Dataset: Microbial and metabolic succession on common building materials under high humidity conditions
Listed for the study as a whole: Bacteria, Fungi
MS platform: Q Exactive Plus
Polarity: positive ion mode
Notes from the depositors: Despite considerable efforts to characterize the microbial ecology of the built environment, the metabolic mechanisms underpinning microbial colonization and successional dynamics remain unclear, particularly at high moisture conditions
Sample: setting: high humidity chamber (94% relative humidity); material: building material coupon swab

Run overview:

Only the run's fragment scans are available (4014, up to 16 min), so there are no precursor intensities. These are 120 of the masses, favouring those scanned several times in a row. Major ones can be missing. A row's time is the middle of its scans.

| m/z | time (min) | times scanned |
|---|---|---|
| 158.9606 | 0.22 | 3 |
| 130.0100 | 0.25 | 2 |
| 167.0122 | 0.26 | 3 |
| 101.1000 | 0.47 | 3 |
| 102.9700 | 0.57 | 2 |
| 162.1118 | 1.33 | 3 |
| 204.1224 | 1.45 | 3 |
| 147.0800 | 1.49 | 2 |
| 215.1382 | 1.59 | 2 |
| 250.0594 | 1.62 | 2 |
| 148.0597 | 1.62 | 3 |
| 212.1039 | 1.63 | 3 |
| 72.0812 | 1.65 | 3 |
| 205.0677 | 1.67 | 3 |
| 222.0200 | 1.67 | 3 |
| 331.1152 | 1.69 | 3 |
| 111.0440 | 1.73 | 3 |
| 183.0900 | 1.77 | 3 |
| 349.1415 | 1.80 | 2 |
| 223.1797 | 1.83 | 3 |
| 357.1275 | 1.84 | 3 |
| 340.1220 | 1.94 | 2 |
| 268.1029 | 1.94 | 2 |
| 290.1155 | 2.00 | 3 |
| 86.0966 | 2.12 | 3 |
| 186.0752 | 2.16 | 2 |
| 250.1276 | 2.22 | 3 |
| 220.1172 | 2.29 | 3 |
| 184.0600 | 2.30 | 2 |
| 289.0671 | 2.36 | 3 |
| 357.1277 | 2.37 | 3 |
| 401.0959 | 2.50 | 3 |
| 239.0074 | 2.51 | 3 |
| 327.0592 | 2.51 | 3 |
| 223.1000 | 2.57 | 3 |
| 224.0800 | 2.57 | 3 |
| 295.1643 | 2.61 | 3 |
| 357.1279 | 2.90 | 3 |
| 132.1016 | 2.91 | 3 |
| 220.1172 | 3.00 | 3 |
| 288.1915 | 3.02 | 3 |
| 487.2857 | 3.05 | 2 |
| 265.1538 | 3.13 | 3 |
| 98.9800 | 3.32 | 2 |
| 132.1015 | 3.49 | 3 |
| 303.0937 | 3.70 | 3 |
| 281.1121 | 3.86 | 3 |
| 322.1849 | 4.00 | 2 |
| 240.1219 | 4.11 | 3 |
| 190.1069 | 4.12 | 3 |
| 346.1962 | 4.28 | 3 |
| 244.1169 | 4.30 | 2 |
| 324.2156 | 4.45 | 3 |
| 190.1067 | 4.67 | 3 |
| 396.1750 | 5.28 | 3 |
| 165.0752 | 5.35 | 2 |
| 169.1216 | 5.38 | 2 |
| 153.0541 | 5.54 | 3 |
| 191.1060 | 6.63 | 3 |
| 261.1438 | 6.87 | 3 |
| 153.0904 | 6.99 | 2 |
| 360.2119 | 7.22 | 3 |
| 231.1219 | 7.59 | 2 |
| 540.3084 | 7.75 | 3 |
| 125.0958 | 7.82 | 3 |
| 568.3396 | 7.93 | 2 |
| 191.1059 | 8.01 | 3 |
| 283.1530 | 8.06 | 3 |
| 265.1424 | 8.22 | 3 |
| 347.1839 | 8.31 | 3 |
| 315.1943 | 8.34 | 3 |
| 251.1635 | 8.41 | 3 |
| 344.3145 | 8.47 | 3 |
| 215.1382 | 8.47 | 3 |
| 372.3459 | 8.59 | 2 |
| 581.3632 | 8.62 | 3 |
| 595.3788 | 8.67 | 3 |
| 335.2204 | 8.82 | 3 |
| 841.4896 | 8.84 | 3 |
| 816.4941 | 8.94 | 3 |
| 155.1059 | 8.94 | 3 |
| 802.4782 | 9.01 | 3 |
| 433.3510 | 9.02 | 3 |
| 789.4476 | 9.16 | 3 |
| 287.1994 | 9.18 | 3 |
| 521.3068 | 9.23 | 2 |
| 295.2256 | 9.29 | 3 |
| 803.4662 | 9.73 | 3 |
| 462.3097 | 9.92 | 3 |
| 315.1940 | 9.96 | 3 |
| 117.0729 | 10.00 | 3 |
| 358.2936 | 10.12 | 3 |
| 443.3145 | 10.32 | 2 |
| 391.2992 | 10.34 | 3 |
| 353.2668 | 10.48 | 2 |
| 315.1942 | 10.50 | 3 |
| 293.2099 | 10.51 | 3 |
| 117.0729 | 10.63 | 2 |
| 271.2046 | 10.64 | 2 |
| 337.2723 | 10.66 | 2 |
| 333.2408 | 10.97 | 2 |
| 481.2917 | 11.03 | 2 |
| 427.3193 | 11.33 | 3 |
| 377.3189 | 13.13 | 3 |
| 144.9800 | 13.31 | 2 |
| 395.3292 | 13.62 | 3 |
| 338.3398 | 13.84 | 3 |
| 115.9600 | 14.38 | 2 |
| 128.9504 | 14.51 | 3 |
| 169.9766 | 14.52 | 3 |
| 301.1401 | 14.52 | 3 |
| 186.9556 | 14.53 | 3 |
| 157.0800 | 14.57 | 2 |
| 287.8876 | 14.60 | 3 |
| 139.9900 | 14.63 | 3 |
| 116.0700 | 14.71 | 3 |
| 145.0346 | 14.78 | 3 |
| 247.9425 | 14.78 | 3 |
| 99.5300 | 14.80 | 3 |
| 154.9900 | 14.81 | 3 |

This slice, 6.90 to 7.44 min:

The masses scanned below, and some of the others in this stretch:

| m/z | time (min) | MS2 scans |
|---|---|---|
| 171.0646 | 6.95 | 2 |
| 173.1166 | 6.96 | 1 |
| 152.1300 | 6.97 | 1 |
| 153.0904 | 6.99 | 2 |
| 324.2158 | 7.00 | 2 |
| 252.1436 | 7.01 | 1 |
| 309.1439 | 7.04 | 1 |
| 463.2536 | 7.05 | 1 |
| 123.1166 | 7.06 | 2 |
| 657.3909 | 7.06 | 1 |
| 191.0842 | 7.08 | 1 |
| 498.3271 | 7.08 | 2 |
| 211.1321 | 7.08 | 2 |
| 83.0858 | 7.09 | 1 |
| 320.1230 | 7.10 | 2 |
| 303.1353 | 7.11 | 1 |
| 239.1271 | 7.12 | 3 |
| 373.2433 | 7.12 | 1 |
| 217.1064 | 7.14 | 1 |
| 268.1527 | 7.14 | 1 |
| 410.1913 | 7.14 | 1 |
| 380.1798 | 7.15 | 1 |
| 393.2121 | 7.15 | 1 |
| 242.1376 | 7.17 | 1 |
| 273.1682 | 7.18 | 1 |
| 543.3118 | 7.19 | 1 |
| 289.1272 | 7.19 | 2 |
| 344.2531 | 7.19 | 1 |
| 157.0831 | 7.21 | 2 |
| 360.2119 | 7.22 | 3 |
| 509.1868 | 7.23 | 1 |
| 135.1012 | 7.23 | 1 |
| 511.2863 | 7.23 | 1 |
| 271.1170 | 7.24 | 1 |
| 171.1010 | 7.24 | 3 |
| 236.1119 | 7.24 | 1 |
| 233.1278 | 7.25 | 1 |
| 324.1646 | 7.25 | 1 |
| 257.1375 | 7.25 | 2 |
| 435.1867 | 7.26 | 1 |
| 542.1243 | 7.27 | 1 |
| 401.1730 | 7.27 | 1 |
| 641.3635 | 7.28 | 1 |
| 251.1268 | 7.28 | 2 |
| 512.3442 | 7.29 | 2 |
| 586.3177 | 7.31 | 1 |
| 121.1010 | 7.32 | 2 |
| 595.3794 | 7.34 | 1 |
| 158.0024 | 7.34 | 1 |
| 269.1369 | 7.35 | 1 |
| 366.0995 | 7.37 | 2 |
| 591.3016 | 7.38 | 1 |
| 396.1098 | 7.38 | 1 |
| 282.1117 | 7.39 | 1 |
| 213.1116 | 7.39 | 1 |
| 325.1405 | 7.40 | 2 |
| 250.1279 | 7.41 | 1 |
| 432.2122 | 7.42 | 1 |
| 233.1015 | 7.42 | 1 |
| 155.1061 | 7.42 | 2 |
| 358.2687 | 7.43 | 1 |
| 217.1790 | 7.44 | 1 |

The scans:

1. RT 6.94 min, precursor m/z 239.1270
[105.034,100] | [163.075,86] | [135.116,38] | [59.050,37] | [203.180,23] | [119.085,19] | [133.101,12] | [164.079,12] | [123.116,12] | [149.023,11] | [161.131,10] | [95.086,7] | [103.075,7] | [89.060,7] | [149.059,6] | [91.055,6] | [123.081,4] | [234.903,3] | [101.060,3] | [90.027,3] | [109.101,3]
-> Likely formula C13H18O4 ([M+H]+, ion C13H19O4+). Confidence 0.95.
Chance of each structure for C13H18O4 [M+H]+: 2-[2-(2-methoxyethoxy)ethoxy]-1-phenylethanone, COCCOCCOCC(=O)c1ccccc1 0.14; 1-(2-hydroxypropoxy)propan-2-yl benzoate, CC(O)COCC(C)OC(=O)c1ccccc1 0.09; not listed 0.77
Peaks: m/z 59.050 C3H7O+; m/z 89.060 C4H9O2+; m/z 91.055 C7H7+; m/z 95.086 C7H11+; m/z 103.075 C5H11O2+; m/z 105.034 C7H5O+; m/z 119.085 C9H11+; m/z 123.116 C9H15+; m/z 133.101 C10H13+; m/z 135.116 C10H15+; m/z 149.059 C9H9O2+ (C4H10O2 lost); m/z 161.131 C12H17+ (CH2O4 lost); m/z 163.075 C10H11O2+ (C3H8O2 lost)

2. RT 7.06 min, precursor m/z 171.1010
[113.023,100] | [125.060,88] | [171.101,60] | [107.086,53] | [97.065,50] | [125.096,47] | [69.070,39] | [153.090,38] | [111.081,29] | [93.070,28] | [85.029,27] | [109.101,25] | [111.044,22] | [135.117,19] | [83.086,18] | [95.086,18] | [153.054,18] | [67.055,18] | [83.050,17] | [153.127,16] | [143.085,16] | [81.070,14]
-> Composition C9H15O3+; not identified further. Confidence 0.99.
Peaks: m/z 67.055 C5H7+; m/z 69.070 C5H9+; m/z 81.070 C6H9+ (C3H6O3 lost); m/z 83.050 C5H7O+ (C4H8O2 lost); m/z 83.086 C6H11+ (C3H4O3 lost); m/z 85.029 C4H5O2+ (C5H10O lost); m/z 93.070 C7H9+ (C2H6O3 lost); m/z 95.086 C7H11+ (C2H4O3 lost); m/z 97.065 C6H9O+ (C3H6O2 lost); m/z 107.086 C8H11+ (CH2O2 + H2O lost); m/z 109.101 C8H13+ (CH2O3 lost); m/z 111.044 C6H7O2+ (C3H8O lost); m/z 111.081 C7H11O+ (C2H4O2 lost); m/z 113.023 C5H5O3+ (C4H10 lost); m/z 125.060 C7H9O2+ (C2H6O lost); m/z 125.096 C8H13O+ (CH2O2 lost); m/z 153.090 C9H13O2+ (H2O lost); m/z 171.101 C9H15O3+ (precursor)

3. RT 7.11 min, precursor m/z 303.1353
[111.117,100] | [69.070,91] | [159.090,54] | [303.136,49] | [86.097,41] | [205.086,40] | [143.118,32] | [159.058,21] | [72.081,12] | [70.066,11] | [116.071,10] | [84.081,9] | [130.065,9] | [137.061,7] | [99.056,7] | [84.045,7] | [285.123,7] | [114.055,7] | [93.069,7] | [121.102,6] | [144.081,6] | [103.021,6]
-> Fragments with one fitting formula: 143.118 C7H15N2O+, 130.065 C9H8N+, 116.071 C5H10NO2+, 114.055 C5H8NO2+, 111.117 C8H15+, 99.056 C4H7N2O+, 93.069 C7H9+, 86.097 C5H12N+, 84.081 C5H10N+, 84.045 C4H6NO+, 72.081 C4H10N+, 70.066 C4H8N+, 69.070 C5H9+. Often a marker: 86.097 (leucine or isoleucine immonium); isomers are possible.

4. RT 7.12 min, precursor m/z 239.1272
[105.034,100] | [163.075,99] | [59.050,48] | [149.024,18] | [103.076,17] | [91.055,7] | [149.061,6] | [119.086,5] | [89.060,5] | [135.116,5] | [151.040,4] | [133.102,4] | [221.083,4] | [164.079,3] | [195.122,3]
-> Likely formula C13H18O4 ([M+H]+, ion C13H19O4+). Confidence 0.99.
Chance of each structure for C13H18O4 [M+H]+: 2-[2-(2-methoxyethoxy)ethoxy]-1-phenylethanone, COCCOCCOCC(=O)c1ccccc1 0.14; 1-(2-hydroxypropoxy)propan-2-yl benzoate, CC(O)COCC(C)OC(=O)c1ccccc1 0.09; not listed 0.77
Peaks: m/z 59.050 C3H7O+; m/z 89.060 C4H9O2+; m/z 91.055 C7H7+; m/z 103.076 C5H11O2+; m/z 105.034 C7H5O+; m/z 119.086 C9H11+; m/z 133.102 C10H13+; m/z 135.116 C10H15+; m/z 163.075 C10H11O2+ (C3H8O2 lost)

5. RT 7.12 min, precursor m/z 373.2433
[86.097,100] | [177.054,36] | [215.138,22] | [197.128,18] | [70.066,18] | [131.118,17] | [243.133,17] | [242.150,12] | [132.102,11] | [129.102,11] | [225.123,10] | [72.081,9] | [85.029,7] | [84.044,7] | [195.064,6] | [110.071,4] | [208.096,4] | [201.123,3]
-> Tentatively Gln-Leu-Ile, CCC(C)C(NC(=O)C(CC(C)C)NC(=O)C(N)CCC(N)=O)C(=O)O or a related isomer (C17H32N4O5, [M+H]+). Confidence 0.51.
Peaks: m/z 70.066 C4H8N+; m/z 72.081 C4H10N+; m/z 84.044 C4H6NO+; m/z 85.029 C4H5O2+; m/z 86.097 C5H12N+; m/z 129.102 C6H13N2O+; m/z 131.118 C6H15N2O+; m/z 132.102 C6H14NO2+; m/z 177.054 C10H9O3+; m/z 197.128 C10H17N2O2+; m/z 215.138 C10H19N2O3+; m/z 225.123 C11H17N2O3+; m/z 242.150 C11H20N3O3+; m/z 243.133 C11H19N2O4+

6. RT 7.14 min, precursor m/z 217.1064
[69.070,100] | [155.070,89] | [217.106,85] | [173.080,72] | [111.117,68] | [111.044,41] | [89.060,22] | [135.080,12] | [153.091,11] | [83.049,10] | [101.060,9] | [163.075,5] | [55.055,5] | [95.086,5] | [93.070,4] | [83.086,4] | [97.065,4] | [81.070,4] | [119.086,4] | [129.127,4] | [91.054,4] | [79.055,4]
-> Composition C10H17O5+; not identified further. Confidence 0.93.
Peaks: m/z 55.055 C4H7+; m/z 69.070 C5H9+; m/z 81.070 C6H9+; m/z 83.049 C5H7O+; m/z 83.086 C6H11+; m/z 89.060 C4H9O2+; m/z 93.070 C7H9+; m/z 95.086 C7H11+; m/z 97.065 C6H9O+; m/z 101.060 C5H9O2+; m/z 111.044 C6H7O2+; m/z 111.117 C8H15+; m/z 119.086 C9H11+; m/z 135.080 C9H11O+; m/z 153.091 C9H13O2+ (CH2O2 + H2O lost); m/z 155.070 C8H11O3+ (C2H6O2 lost); m/z 163.075 C10H11O2+ (3 H2O lost); m/z 173.080 C8H13O4+ (C2H4O lost); m/z 217.106 C10H17O5+ (precursor)

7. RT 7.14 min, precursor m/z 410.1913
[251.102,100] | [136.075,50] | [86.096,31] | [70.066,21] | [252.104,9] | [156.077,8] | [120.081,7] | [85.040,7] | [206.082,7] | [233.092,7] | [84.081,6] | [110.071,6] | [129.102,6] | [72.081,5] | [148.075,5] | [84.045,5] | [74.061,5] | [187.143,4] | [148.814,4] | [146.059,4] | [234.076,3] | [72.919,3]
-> Tentatively Asp-Tyr-Ile, CCC(C)C(NC(=O)C(Cc1ccc(O)cc1)NC(=O)C(N)CC(=O)O)C(=O)O or a related isomer (C19H27N3O7, [M+H]+). Confidence 0.51.
Peaks: m/z 70.066 C4H8N+; m/z 72.081 C4H10N+; m/z 74.061 C3H8NO+; m/z 84.045 C4H6NO+; m/z 84.081 C5H10N+; m/z 85.040 C3H5N2O+; m/z 86.096 C5H12N+; m/z 110.071 C5H8N3+; m/z 120.081 C8H10N+; m/z 129.102 C6H13N2O+; m/z 136.075 C8H10NO+; m/z 148.075 C9H10NO+; m/z 156.077 C6H10N3O2+; m/z 187.143 C9H19N2O2+; m/z 206.082 C11H12NO3+; m/z 233.092 C12H13N2O3+; m/z 251.102 C12H15N2O4+

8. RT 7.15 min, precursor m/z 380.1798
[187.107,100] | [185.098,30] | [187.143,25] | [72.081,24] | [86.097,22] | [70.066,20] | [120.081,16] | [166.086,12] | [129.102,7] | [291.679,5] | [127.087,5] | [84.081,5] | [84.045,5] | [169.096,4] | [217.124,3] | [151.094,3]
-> Tentatively Asp-Val-Phe, CC(C)C(NC(=O)C(N)CC(=O)O)C(=O)NC(Cc1ccccc1)C(=O)O or a related isomer (C18H25N3O6, [M+H]+). Confidence 0.70.
Peaks: m/z 70.066 C4H8N+; m/z 72.081 C4H10N+; m/z 84.045 C4H6NO+; m/z 84.081 C5H10N+; m/z 86.097 C5H12N+; m/z 120.081 C8H10N+; m/z 127.087 C6H11N2O+; m/z 129.102 C6H13N2O+; m/z 166.086 C9H12NO2+; m/z 169.096 C8H13N2O2+; m/z 187.107 C8H15N2O3+; m/z 187.143 C9H19N2O2+

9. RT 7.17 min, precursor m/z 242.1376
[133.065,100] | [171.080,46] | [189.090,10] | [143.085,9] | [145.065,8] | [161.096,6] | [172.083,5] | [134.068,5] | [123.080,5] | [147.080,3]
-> Likely formula C12H16O4 ([M+NH4]+, ion C12H20NO4+). Confidence 0.95.
Chance of each structure for C12H16O4 [M+NH4]+: 1-(1,3-Dihydro-4-hydroxy-1-isobenzofuran, CC(O)C(O)CC1OCc2c(O)cccc21 0.13; 5-[3-hydroxy-2-(hydroxymethyl)phenyl]pent-4-ene-2,3-diol, CC(O)C(O)C=Cc1cccc(O)c1CO 0.10; not listed 0.77
Peaks: m/z 123.080 C8H11O+; m/z 133.065 C9H9O+; m/z 143.085 C11H11+; m/z 145.065 C10H9O+; m/z 161.096 C11H13O+; m/z 171.080 C12H11O+; m/z 189.090 C12H13O2+ (2 H2O + NH3 lost)

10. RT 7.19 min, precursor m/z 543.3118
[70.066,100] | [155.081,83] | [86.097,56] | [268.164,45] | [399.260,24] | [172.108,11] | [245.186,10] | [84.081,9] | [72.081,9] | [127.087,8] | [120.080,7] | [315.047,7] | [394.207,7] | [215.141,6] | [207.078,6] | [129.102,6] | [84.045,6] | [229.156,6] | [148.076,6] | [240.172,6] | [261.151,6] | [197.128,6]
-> Ion formula probably C24H43N6O8+. Confidence 0.69. Likely class: Polypeptides.
Peaks: m/z 70.066 C4H8N+; m/z 72.081 C4H10N+; m/z 84.045 C4H6NO+; m/z 84.081 C5H10N+; m/z 86.097 C5H12N+; m/z 120.080 C8H10N+; m/z 127.087 C6H11N2O+; m/z 129.102 C6H13N2O+; m/z 148.076 C9H10NO+; m/z 155.081 C7H11N2O2+; m/z 172.108 C7H14N3O2+; m/z 197.128 C10H17N2O2+; m/z 245.186 C12H25N2O3+; m/z 268.164 C11H20N6O2+•; m/z 394.207 C18H28N5O5+; m/z 399.260 C19H35N4O5+

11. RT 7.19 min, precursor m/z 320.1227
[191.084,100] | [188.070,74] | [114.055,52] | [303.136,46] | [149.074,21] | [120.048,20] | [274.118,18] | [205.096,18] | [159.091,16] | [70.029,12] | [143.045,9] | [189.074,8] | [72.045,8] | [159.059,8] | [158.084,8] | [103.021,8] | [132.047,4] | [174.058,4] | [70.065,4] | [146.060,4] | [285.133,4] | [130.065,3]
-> Composition C15H18N3O5+; not identified further. Confidence 0.97. Likely class: Carboxylic acids and derivatives.
Peaks: m/z 70.029 C3H4NO+; m/z 72.045 C3H6NO+; m/z 114.055 C5H8NO2+; m/z 143.045 C5H7N2O3+; m/z 159.091 C10H11N2+; m/z 188.070 C11H10NO2+; m/z 205.096 C11H13N2O2+; m/z 274.118 C14H16N3O3+ (CH2O2 lost)

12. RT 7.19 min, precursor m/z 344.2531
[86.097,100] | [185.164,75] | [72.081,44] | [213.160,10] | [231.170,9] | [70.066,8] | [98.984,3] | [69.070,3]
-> Likely formula C17H33N3O4 ([M+H]+, ion C17H34N3O4+). Confidence 0.99. Likely class: Polypeptides.
Chance of each structure for C17H33N3O4 [M+H]+: Val-Ile-Ile, CCC(C)C(NC(=O)C(NC(=O)C(N)C(C)C)C(C)CC)C(=O)O 0.06; Val-Ile-Leu, CCC(C)C(NC(=O)C(N)C(C)C)C(=O)NC(CC(C)C)C(=O)O 0.04; Val-Leu-Ile, CCC(C)C(NC(=O)C(CC(C)C)NC(=O)C(N)C(C)C)C(=O)O 0.03; not listed 0.87
Peaks: m/z 70.066 C4H8N+; m/z 72.081 C4H10N+; m/z 86.097 C5H12N+; m/z 185.164 C10H21N2O+; m/z 213.160 C11H21N2O2+; m/z 231.170 C11H23N2O3+

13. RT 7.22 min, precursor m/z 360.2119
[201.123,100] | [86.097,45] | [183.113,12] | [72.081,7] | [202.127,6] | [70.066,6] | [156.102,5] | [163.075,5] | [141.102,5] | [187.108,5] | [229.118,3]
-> Tentatively Asp-Ile-Ile, CCC(C)C(NC(=O)C(NC(=O)C(N)CC(=O)O)C(C)CC)C(=O)O or a related isomer (C16H29N3O6, [M+H]+). Confidence 0.51.
Peaks: m/z 70.066 C4H8N+; m/z 72.081 C4H10N+; m/z 86.097 C5H12N+; m/z 141.102 C7H13N2O+; m/z 156.102 C8H14NO2+; m/z 163.075 C10H11O2+; m/z 183.113 C9H15N2O2+; m/z 187.108 C8H15N2O3+; m/z 201.123 C9H17N2O3+

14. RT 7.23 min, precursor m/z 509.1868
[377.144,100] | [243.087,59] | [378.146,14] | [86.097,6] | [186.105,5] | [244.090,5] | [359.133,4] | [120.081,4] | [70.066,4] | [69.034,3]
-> Likely formula C22H28N4O10 ([M+H]+, ion C22H29N4O10+). Confidence 0.93. Likely class: Pteridines and derivatives.
Chance of each structure for C22H28N4O10 [M+H]+: Lampteroflavin, Cc1cc2nc3c(=O)[nH]c(=O)nc-3n(CC(O)C(O)C(O)COC3OC(CO)C(O)C3O)c2cc1C 0.19; Cc1cc2nc3c(=O)n(C4OC(CO)C(O)C4O)c(=O)nc-3n(CC(O)C(O)C(O)CO)c2cc1C (in silico) 0.15; not listed 0.66
Peaks: m/z 86.097 C5H12N+

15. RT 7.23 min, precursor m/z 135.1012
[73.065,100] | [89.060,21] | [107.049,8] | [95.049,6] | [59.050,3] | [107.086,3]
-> Likely 2-(2-Ethoxyethoxy)ethanol, CCOCCOCCO (C6H14O3, [M+H]+). Confidence 0.80.
Chance of each structure for C6H14O3 [M+H]+: 2-(2-Ethoxyethoxy)ethanol, CCOCCOCCO 0.80; not listed 0.20
Peaks: m/z 73.065 C4H9O+ from *CCOCC; m/z 89.060 C4H9O2+ (C2H6O lost)

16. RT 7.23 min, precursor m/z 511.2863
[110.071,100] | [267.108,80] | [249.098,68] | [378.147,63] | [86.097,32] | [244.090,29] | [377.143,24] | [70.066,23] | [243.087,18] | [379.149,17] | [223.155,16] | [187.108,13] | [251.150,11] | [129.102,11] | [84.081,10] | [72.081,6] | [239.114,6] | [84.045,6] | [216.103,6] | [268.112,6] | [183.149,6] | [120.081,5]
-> Fragments with one fitting formula: 129.102 C6H13N2O+, 110.071 C5H8N3+, 86.097 C5H12N+, 84.081 C5H10N+, 84.045 C4H6NO+, 72.081 C4H10N+, 70.066 C4H8N+. Often a marker: 110.071 (histidine immonium), 86.097 (leucine or isoleucine immonium), 70.066 (proline immonium); isomers are possible.

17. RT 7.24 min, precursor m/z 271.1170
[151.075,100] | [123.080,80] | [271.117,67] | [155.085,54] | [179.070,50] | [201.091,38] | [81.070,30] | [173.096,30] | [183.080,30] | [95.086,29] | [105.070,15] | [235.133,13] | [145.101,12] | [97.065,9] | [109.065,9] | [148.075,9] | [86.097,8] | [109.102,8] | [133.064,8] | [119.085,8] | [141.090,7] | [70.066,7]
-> Ion formula probably C13H19O6+. Possibly formed in the source. Confidence 0.82.
Peaks: m/z 81.070 C6H9+; m/z 95.086 C7H11+; m/z 97.065 C6H9O+; m/z 105.070 C8H9+; m/z 109.065 C7H9O+; m/z 109.102 C8H13+; m/z 119.085 C9H11+; m/z 123.080 C8H11O+; m/z 133.064 C9H9O+; m/z 141.090 C8H13O2+; m/z 145.101 C11H13+; m/z 151.075 C9H11O2+; m/z 155.085 C12H11+; m/z 173.096 C12H13O+; m/z 179.070 C10H11O3+ (C3H8O3 lost); m/z 271.117 C13H19O6+ (precursor)

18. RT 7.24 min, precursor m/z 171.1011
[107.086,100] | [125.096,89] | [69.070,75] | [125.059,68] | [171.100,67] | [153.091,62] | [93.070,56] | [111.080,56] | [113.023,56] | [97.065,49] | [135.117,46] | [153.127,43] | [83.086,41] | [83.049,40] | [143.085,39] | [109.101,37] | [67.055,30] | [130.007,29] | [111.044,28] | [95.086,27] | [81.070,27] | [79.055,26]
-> Likely formula C9H14O3 ([M+H]+, ion C9H15O3+). Confidence 0.94.
Chance of each structure for C9H14O3 [M+H]+: 4-hydroxybut-2-enyl 2-methylbut-2-enoate, CC=C(C)C(=O)OCC=CCO 0.36; 3-Hexenyl pyruvate, CCC=CCCOC(=O)C(C)=O 0.05; pent-2-enyl 3-oxobutanoate, CCC=CCOC(=O)CC(C)=O 0.05; not listed 0.54
Peaks: m/z 67.055 C5H7+; m/z 69.070 C5H9+; m/z 79.055 C6H7+ (C3H8O3 lost); m/z 81.070 C6H9+ (C3H6O3 lost); m/z 83.049 C5H7O+ (C4H8O2 lost); m/z 83.086 C6H11+ (C3H4O3 lost); m/z 93.070 C7H9+ (C2H6O3 lost); m/z 95.086 C7H11+ (C2H4O3 lost); m/z 97.065 C6H9O+ (C3H6O2 lost); m/z 107.086 C8H11+ (CH2O2 + H2O lost); m/z 109.101 C8H13+ (CH2O3 lost); m/z 111.044 C6H7O2+ (C3H8O lost); m/z 111.080 C7H11O+ (C2H4O2 lost); m/z 113.023 C5H5O3+ (C4H10 lost); m/z 125.059 C7H9O2+ (C2H6O lost); m/z 125.096 C8H13O+ (CH2O2 lost); m/z 153.091 C9H13O2+ (H2O lost); m/z 171.100 C9H15O3+ (precursor)

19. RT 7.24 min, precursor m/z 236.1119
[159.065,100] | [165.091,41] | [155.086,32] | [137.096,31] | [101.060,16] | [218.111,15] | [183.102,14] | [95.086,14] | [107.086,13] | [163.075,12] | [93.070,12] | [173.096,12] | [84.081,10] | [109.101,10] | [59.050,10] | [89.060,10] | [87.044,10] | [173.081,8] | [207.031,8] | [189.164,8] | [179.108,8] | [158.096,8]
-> Ion formula probably C9H18NO6+. Confidence 0.86.
Chance of each structure for C9H14O6 [M+NH4]+: triacetin, CC(=O)OCC(COC(C)=O)OC(C)=O 0.35; not listed 0.65
Peaks: m/z 59.050 C3H7O+; m/z 87.044 C4H7O2+; m/z 89.060 C4H9O2+; m/z 93.070 C7H9+; m/z 95.086 C7H11+; m/z 101.060 C5H9O2+; m/z 107.086 C8H11+; m/z 109.101 C8H13+; m/z 159.065 C7H11O4+ (C2H7NO2 lost); m/z 173.081 C8H13O4+ (CH5NO2 lost)

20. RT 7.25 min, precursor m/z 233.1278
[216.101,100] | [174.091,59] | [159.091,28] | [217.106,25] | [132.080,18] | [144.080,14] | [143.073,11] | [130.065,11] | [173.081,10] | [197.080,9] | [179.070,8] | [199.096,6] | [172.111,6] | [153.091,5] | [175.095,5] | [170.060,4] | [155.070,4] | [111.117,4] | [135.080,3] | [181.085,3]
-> [M+H]+ of C13H16N2O2. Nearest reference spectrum Tryptophan ethyl ester, CCOC(=O)C(N)Cc1c[nH]c2ccccc12; the fit is partial, so an isomer is as likely.
Peaks: m/z 130.065 C9H8N+; m/z 132.080 C9H10N+; m/z 143.073 C10H9N+•; m/z 144.080 C10H10N+ (C3H7NO2 lost); m/z 159.091 C10H11N2+ (C3H6O2 lost); m/z 170.060 C11H8NO+; m/z 172.111 C12H14N+ (CH3NO2 lost); m/z 174.091 C11H12NO+ (C2H5NO lost); m/z 216.101 C13H14NO2+ (NH3 lost)

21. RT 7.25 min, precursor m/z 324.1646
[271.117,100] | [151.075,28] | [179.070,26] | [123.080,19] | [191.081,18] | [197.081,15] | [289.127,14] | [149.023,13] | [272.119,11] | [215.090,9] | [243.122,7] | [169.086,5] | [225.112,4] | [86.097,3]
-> Tentatively the lipid MG 10:2;O4 (C13H22O8, [M+NH4]+). Confidence 0.54.
Peaks: m/z 123.080 C8H11O+; m/z 149.023 C8H5O3+; m/z 151.075 C9H11O2+; m/z 169.086 C9H13O3+; m/z 179.070 C10H11O3+; m/z 197.081 C10H13O4+; m/z 215.090 C10H15O5+; m/z 243.122 C12H19O5+; m/z 271.117 C13H19O6+ (2 H2O + NH3 lost); m/z 289.127 C13H21O7+ (H2O + NH3 lost)

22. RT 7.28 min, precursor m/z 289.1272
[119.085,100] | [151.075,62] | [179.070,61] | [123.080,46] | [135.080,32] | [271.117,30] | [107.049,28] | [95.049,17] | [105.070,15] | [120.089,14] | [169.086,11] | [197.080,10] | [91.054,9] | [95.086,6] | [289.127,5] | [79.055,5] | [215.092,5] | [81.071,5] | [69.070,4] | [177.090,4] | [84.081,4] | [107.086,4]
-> Comes out with scan 21, and the two masses fit one molecule, C13H22O8, as [M+NH4]+ there and [M+H-H2O]+ here. So this ion is probably C13H21O7+.
Peaks: m/z 79.055 C6H7+; m/z 81.071 C6H9+; m/z 91.054 C7H7+; m/z 95.049 C6H7O+; m/z 95.086 C7H11+; m/z 105.070 C8H9+; m/z 107.049 C7H7O+; m/z 119.085 C9H11+; m/z 123.080 C8H11O+; m/z 135.080 C9H11O+; m/z 151.075 C9H11O2+; m/z 169.086 C9H13O3+; m/z 179.070 C10H11O3+; m/z 197.080 C10H13O4+ (C3H8O3 lost); m/z 215.092 C10H15O5+ (C3H6O2 lost); m/z 271.117 C13H19O6+ (H2O lost); m/z 289.127 C13H21O7+ (precursor)

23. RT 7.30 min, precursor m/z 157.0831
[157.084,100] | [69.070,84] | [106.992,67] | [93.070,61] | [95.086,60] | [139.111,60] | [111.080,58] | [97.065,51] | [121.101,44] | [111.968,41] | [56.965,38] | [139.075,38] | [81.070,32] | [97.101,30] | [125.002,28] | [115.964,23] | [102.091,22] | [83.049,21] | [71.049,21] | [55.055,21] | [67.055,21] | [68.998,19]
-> Ion formula probably C6H14NaO3+. A better scan would help confirm this. Some main peaks are unassigned, so the spectrum may be mixed.

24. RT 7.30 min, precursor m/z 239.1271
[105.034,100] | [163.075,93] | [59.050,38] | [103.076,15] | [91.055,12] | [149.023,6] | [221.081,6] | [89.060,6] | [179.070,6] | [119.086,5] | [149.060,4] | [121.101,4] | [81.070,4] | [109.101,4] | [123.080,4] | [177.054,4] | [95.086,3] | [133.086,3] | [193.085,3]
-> Likely formula C13H18O4 ([M+H]+, ion C13H19O4+). Confidence 0.97.
Chance of each structure for C13H18O4 [M+H]+: 2-[2-(2-methoxyethoxy)ethoxy]-1-phenylethanone, COCCOCCOCC(=O)c1ccccc1 0.14; 1-(2-hydroxypropoxy)propan-2-yl benzoate, CC(O)COCC(C)OC(=O)c1ccccc1 0.09; not listed 0.77
Peaks: m/z 59.050 C3H7O+; m/z 81.070 C6H9+; m/z 89.060 C4H9O2+; m/z 91.055 C7H7+; m/z 103.076 C5H11O2+; m/z 105.034 C7H5O+; m/z 109.101 C8H13+; m/z 119.086 C9H11+; m/z 121.101 C9H13+; m/z 149.060 C9H9O2+ (C4H10O2 lost); m/z 163.075 C10H11O2+ (C3H8O2 lost); m/z 179.070 C10H11O3+ (C3H8O lost)

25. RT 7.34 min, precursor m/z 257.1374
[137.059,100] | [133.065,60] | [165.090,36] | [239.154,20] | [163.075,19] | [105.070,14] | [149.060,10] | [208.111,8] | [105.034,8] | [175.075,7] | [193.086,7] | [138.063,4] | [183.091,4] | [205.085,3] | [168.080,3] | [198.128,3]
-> Tentatively 2-[4-(3-Hydroxypropyl)-2-methoxyphenoxy]-1,3-propanediol, COc1cc(CCCO)ccc1OC(CO)CO (C13H20O5, [M+H]+). Confidence 0.61.
Chance of each structure for C13H20O5 [M+H]+: 2-[4-(3-Hydroxypropyl)-2-methoxyphenoxy]-1,3-propanediol, COc1cc(CCCO)ccc1OC(CO)CO 0.61; not listed 0.39
Peaks: m/z 105.034 C7H5O+; m/z 105.070 C8H9+; m/z 133.065 C9H9O+; m/z 137.059 C8H9O2+; m/z 163.075 C10H11O2+; m/z 165.090 C10H13O2+ (C3H8O3 lost); m/z 175.075 C11H11O2+; m/z 193.086 C11H13O3+

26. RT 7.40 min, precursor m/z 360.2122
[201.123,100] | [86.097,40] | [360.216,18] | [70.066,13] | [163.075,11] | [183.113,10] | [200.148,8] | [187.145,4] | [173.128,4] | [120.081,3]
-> Tentatively Leu-Asp-Ile, CCC(C)C(NC(=O)C(CC(=O)O)NC(=O)C(N)CC(C)C)C(=O)O or a related isomer (C16H29N3O6, [M+H]+). Confidence 0.50.
Peaks: m/z 70.066 C4H8N+; m/z 86.097 C5H12N+; m/z 163.075 C10H11O2+; m/z 183.113 C9H15N2O2+; m/z 201.123 C9H17N2O3+; m/z 360.216 C16H30N3O6+ (precursor)

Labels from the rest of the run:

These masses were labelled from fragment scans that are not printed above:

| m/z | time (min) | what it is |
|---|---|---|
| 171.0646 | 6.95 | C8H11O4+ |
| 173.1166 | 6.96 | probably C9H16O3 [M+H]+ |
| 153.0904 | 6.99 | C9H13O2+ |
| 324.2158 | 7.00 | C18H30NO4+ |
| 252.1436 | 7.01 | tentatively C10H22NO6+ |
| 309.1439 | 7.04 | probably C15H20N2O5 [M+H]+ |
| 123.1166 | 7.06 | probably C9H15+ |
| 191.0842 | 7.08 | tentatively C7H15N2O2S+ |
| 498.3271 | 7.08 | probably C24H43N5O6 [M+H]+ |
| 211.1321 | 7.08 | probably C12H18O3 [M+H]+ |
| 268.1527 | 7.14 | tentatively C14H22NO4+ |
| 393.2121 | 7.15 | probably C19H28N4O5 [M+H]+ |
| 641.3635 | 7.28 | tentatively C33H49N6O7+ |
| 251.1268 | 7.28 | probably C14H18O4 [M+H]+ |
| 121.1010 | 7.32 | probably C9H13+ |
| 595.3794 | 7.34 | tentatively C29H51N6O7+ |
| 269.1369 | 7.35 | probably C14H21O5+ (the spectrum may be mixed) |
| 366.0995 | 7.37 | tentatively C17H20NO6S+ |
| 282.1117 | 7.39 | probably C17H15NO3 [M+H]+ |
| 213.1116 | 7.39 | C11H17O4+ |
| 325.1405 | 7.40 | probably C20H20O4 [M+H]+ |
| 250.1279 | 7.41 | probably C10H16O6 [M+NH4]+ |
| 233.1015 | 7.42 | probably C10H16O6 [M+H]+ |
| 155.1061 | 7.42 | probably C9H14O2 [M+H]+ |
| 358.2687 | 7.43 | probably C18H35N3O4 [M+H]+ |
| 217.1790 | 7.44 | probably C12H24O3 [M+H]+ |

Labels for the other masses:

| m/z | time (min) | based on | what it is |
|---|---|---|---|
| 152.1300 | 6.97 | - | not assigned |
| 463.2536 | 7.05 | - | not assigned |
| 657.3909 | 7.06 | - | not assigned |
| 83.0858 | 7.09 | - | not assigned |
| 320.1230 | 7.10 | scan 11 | C15H18N3O5+ |
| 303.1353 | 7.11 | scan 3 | not assigned |
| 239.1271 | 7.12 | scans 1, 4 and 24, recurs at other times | probably C13H18O4 [M+H]+ (perhaps background, or a peak's tail) |
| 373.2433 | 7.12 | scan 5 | tentatively Gln-Leu-Ile or an isomer, C17H32N4O5 [M+H]+ |
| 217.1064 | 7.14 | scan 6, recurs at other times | C10H17O5+ (perhaps background, or a peak's tail) |
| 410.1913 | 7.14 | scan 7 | tentatively Asp-Tyr-Ile or an isomer, C19H27N3O7 [M+H]+ |
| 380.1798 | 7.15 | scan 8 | tentatively Asp-Val-Phe or an isomer, C18H25N3O6 [M+H]+ |
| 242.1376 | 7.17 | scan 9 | probably C12H16O4 [M+NH4]+ |
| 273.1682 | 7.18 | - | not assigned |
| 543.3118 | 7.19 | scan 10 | tentatively C24H43N6O8+ |
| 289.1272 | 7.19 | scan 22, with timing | probably [M+H-H2O]+ of the molecule that gives 324.1646 (tentatively MG 10:2;O4) |
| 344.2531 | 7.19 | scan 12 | probably C17H33N3O4 [M+H]+ |
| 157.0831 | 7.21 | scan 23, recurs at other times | tentatively C6H14NaO3+ (the spectrum may be mixed) (perhaps background, or a peak's tail) |
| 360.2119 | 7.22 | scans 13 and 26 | tentatively Asp-Ile-Ile or an isomer, C16H29N3O6 [M+H]+ |
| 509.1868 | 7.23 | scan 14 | probably C22H28N4O10 [M+H]+ |
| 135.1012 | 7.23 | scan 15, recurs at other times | likely 2-(2-Ethoxyethoxy)ethanol, C6H14O3 [M+H]+, usually a lab contaminant (perhaps background, or a peak's tail) |
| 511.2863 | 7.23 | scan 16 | not assigned |
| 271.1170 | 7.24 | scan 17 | tentatively C13H19O6+ |
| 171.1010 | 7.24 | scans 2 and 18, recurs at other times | probably C9H14O3 [M+H]+ (perhaps background, or a peak's tail) |
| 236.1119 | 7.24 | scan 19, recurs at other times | tentatively C9H18NO6+ (perhaps background, or a peak's tail) |
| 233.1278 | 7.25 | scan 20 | tentatively Tryptophan ethyl ester or an isomer, C13H16N2O2 [M+H]+ |
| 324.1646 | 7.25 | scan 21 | tentatively MG 10:2;O4, C13H22O8 [M+NH4]+ |
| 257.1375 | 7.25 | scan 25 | tentatively 2-[4-(3-Hydroxypropyl)-2-methoxyphenoxy]-1,3-propanediol, C13H20O5 [M+H]+ |
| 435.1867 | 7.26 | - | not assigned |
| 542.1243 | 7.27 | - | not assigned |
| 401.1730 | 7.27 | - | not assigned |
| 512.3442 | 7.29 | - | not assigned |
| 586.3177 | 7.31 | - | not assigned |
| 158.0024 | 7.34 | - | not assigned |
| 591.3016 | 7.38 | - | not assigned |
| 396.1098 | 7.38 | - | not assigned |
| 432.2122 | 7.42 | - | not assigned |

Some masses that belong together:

- At 7.25 min, 2 masses probably come from one molecule, tentatively MG 10:2;O4 (C13H22O8): 324.1646 [M+NH4]+ and 289.1272 [M+H-H2O]+.